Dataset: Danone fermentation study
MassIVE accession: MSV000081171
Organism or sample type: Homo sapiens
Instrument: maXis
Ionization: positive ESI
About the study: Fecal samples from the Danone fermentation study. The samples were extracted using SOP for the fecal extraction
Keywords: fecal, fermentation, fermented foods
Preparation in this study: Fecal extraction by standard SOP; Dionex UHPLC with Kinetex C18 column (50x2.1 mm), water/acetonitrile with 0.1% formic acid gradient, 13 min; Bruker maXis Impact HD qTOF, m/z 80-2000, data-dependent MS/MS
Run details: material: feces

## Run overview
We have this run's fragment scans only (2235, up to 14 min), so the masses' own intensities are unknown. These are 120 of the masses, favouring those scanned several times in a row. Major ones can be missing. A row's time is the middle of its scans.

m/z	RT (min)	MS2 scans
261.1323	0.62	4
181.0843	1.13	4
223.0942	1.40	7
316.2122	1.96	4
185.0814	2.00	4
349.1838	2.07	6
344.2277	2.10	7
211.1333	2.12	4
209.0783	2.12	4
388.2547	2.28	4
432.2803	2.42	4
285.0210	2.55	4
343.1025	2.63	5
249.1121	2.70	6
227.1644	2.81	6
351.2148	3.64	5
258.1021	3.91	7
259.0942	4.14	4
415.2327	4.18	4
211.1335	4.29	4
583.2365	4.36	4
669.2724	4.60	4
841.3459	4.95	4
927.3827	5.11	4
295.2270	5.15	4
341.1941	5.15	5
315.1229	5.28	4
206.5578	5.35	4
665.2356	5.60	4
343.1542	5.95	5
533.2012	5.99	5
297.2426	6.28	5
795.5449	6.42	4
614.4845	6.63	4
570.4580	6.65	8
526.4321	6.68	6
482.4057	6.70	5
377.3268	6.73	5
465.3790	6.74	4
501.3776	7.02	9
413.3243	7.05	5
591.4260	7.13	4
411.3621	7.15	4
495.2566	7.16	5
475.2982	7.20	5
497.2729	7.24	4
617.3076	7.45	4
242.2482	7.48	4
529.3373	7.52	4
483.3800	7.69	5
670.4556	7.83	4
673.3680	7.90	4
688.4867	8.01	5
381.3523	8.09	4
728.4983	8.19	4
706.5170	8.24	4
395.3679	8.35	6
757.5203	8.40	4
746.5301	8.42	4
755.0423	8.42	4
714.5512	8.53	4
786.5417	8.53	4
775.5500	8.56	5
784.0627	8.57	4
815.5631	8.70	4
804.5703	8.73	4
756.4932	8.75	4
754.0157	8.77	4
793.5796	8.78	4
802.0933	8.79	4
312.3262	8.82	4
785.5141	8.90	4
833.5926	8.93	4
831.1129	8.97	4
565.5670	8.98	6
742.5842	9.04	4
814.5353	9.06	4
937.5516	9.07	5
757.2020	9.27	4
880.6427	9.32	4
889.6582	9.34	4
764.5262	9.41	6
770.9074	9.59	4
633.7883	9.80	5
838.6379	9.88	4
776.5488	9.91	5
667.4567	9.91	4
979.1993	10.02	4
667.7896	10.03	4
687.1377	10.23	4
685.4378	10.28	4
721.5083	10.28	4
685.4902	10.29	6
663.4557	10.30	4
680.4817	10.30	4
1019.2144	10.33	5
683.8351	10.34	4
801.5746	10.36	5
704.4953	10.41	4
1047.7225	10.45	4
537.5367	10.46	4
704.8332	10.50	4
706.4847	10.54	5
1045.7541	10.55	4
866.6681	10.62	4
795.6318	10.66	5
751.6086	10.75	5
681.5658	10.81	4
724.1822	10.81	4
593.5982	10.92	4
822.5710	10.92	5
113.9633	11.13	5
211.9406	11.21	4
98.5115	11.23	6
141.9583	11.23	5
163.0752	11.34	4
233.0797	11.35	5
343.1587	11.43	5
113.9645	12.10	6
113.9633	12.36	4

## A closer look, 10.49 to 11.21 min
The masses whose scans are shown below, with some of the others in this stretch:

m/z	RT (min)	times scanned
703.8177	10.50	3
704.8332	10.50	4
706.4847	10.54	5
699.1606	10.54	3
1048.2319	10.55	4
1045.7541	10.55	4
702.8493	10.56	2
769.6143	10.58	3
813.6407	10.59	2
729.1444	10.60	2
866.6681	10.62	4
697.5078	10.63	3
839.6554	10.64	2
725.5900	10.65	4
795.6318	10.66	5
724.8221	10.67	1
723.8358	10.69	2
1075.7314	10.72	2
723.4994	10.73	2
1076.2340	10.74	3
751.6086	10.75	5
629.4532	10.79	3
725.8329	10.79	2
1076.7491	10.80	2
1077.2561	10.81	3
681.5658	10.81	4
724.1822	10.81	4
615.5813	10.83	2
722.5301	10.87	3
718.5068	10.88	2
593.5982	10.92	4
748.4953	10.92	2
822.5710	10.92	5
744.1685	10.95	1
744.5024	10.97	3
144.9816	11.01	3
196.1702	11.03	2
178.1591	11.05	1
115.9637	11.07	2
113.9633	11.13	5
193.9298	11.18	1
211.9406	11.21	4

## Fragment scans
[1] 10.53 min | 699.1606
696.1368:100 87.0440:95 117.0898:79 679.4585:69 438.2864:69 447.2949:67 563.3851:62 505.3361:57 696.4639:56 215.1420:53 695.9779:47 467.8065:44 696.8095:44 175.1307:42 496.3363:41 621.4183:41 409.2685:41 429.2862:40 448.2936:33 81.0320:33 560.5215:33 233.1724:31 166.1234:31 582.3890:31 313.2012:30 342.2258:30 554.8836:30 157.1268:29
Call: Low-mass fragments fit 166.1234 C10H16NO+, 87.0440 C4H7O2+. No confident formula. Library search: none.

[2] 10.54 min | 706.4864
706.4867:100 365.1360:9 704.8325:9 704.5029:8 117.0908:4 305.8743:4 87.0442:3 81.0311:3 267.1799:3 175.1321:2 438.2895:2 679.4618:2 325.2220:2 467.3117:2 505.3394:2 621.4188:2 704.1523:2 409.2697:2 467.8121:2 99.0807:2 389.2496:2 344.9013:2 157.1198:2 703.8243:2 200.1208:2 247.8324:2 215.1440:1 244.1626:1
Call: Low-mass fragments fit 99.0807 C6H11O+, 87.0442 C4H7O2+. No confident formula. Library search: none.

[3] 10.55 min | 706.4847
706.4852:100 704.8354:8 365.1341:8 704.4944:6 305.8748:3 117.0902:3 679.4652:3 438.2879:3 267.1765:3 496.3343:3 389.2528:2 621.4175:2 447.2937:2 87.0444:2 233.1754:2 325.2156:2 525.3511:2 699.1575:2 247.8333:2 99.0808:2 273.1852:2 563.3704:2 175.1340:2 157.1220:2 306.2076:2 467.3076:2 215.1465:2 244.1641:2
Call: Low-mass fragments fit 99.0808 C6H11O+, 87.0444 C4H7O2+. No confident formula. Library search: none.

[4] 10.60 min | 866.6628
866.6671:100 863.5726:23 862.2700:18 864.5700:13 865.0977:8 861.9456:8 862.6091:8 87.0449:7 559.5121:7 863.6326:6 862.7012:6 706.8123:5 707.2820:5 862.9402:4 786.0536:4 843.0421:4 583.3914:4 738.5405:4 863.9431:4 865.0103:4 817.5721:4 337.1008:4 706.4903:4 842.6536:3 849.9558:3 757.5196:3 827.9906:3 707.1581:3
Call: Tentative composition C48H93NNaO10+. Another ion of the same compound would help confirm this.

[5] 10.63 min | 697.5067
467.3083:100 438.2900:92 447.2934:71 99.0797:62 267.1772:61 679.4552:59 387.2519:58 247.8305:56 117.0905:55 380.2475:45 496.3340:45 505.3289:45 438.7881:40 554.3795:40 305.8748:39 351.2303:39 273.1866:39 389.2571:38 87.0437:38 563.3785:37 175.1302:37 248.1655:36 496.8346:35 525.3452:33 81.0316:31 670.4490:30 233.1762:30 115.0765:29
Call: Low-mass fragments fit 87.0437 C4H7O2+. No confident formula. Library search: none.

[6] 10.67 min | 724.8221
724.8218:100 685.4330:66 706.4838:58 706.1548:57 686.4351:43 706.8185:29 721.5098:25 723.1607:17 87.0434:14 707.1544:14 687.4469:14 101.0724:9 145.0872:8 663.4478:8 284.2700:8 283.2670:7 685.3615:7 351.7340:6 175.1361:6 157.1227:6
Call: Low-mass fragments fit 157.1227 C9H17O2+, 87.0434 C4H7O2+. No confident formula. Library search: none.

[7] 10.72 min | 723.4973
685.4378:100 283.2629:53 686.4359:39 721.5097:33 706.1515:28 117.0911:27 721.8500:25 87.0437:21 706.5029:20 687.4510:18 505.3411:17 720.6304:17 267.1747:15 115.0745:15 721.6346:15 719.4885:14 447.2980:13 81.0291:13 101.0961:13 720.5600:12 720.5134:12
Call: Low-mass fragments fit 117.0911 C6H13O2+, 101.0961 C6H13O+, 87.0437 C4H7O2+. No confident formula. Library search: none.

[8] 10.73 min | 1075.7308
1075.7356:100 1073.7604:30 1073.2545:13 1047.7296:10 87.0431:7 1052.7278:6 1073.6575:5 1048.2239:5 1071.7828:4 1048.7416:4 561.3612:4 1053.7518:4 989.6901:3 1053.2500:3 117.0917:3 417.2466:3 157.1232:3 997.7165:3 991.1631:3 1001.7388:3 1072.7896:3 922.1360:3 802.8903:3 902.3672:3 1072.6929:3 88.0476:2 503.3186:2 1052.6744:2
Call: Low-mass fragments fit 117.0917 C6H13O2+, 87.0431 C4H7O2+. No confident formula. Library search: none.

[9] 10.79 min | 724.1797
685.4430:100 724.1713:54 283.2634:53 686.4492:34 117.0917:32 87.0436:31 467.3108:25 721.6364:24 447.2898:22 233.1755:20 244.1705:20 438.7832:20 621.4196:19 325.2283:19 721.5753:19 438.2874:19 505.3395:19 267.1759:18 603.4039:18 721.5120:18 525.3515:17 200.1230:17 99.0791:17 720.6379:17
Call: Low-mass fragments fit 117.0917 C6H13O2+, 87.0436 C4H7O2+. No confident formula. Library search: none.

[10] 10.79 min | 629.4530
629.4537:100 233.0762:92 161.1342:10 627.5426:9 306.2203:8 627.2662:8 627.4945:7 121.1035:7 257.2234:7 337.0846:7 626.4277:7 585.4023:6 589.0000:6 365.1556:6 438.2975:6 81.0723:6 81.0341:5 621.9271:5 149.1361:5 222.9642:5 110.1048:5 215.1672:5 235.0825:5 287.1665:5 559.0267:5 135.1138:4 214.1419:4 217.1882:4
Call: Tentative composition C37H61N2O6+. A better scan would help confirm this.
Peak assignments: 629.4537 C37H61N2O6+ precursor; 306.2203 C22H28N+; 257.2234 C14H29N2O2+; 233.0762 C8H13N2O6+; 81.0341 C5H5O+

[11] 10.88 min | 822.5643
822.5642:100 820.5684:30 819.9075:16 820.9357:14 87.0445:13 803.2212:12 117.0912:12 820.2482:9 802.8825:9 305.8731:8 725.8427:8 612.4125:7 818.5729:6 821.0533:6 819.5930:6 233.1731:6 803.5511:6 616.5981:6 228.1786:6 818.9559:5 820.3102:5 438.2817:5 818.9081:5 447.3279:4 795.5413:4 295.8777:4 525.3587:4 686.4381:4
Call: Low-mass fragments fit 117.0912 C6H13O2+, 87.0445 C4H7O2+. No confident formula. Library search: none.

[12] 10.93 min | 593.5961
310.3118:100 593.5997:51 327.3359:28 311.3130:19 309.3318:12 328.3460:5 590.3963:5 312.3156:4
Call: Tentatively CCCCCCCCCCCCCCCCCC(=O)NCCNC(=O)CCCCCCCCCCCCCCCCC or a related isomer (C38H76N2O2, [M+H]+). A better scan would help confirm this.
Peak assignments: 593.5997 C38H77N2O2+ precursor; 327.3359 C20H43N2O+; 310.3118 C20H40NO+

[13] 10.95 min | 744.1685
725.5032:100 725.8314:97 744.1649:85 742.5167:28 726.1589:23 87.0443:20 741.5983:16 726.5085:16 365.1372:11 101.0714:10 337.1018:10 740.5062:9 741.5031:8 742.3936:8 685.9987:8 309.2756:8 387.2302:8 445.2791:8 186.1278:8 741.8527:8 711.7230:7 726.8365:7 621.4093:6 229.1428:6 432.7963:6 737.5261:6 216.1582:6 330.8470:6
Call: Precursor loses H2O to 726.1589. Low-mass fragments fit 101.0714 C4H9N2O+, 87.0443 C4H7O2+. No confident formula. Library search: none.

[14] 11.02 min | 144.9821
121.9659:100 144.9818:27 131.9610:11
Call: Reads as inorganic or metal-containing ion.

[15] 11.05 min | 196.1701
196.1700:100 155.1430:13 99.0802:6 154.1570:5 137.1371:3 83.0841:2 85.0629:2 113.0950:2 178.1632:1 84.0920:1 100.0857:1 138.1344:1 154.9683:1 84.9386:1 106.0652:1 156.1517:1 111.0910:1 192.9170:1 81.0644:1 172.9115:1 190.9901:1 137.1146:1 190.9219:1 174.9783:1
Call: Ion formula C12H22NO+; adduct and structure open. A better scan would help confirm this.
Peak assignments: 196.1700 C12H22NO+ precursor; 155.1430 C10H19O+ (C2H3N lost); 113.0950 C7H13O+ (C5H9N lost); 106.0652 C7H8N+; 99.0802 C6H11O+ (C6H11N lost)

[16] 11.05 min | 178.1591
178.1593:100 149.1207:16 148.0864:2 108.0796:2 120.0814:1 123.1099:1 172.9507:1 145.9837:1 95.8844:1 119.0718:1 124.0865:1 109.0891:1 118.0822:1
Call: Tentative composition C12H20N+.

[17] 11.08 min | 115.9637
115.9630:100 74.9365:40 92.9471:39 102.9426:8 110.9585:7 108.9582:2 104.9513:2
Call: Reads as inorganic or metal-containing ion.

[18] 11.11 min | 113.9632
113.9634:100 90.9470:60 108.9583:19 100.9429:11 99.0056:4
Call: Reads as inorganic or metal-containing ion.

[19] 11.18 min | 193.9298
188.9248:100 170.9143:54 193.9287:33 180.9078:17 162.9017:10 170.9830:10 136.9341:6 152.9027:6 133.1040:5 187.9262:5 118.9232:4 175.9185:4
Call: Reads as inorganic or metal-containing ion.

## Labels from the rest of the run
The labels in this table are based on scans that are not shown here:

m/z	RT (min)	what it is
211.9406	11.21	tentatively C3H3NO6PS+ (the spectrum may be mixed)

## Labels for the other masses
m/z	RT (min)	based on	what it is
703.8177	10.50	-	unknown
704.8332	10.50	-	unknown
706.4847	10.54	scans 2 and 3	unknown
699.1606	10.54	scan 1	unknown
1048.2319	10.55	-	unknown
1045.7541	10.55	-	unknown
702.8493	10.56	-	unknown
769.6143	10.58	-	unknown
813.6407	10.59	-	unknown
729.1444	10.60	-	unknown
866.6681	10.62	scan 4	tentatively C48H93NNaO10+
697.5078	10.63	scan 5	unknown
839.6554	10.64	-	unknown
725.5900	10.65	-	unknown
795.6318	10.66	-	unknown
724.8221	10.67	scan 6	unknown
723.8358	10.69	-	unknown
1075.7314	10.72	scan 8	unknown
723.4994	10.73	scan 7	unknown
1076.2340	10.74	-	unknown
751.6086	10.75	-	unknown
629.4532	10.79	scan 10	tentatively C37H61N2O6+
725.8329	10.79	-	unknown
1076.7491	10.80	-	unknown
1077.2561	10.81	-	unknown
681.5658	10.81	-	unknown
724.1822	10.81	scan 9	unknown
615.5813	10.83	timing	probably [M+Na]+ of the molecule that gives 593.5982 (C38H76N2O2), usually a lab contaminant
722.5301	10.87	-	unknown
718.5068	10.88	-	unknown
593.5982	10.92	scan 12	tentatively CCCCCCCCCCCCCCCCCC(=O)NCCNC(=O)CCCCCCCCCCCCCCCCC or an isomer, C38H76N2O2 [M+H]+, usually a lab contaminant
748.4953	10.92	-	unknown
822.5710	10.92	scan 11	unknown
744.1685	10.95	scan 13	unknown
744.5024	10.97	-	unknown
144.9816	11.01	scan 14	probably an inorganic or metal-containing ion
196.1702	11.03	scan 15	probably C12H22NO+
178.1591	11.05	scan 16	tentatively C12H20N+
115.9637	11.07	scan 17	probably an inorganic or metal-containing ion
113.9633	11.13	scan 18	probably an inorganic or metal-containing ion
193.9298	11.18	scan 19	probably an inorganic or metal-containing ion

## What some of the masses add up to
- At 10.92 min, 2 masses probably come from one molecule, tentatively CCCCCCCCCCCCCCCCCC(=O)NCCNC(=O)CCCCCCCCCCCCCCCCC or an isomer (C38H76N2O2), usually a lab contaminant: 593.5982 [M+H]+ and 615.5813 [M+Na]+.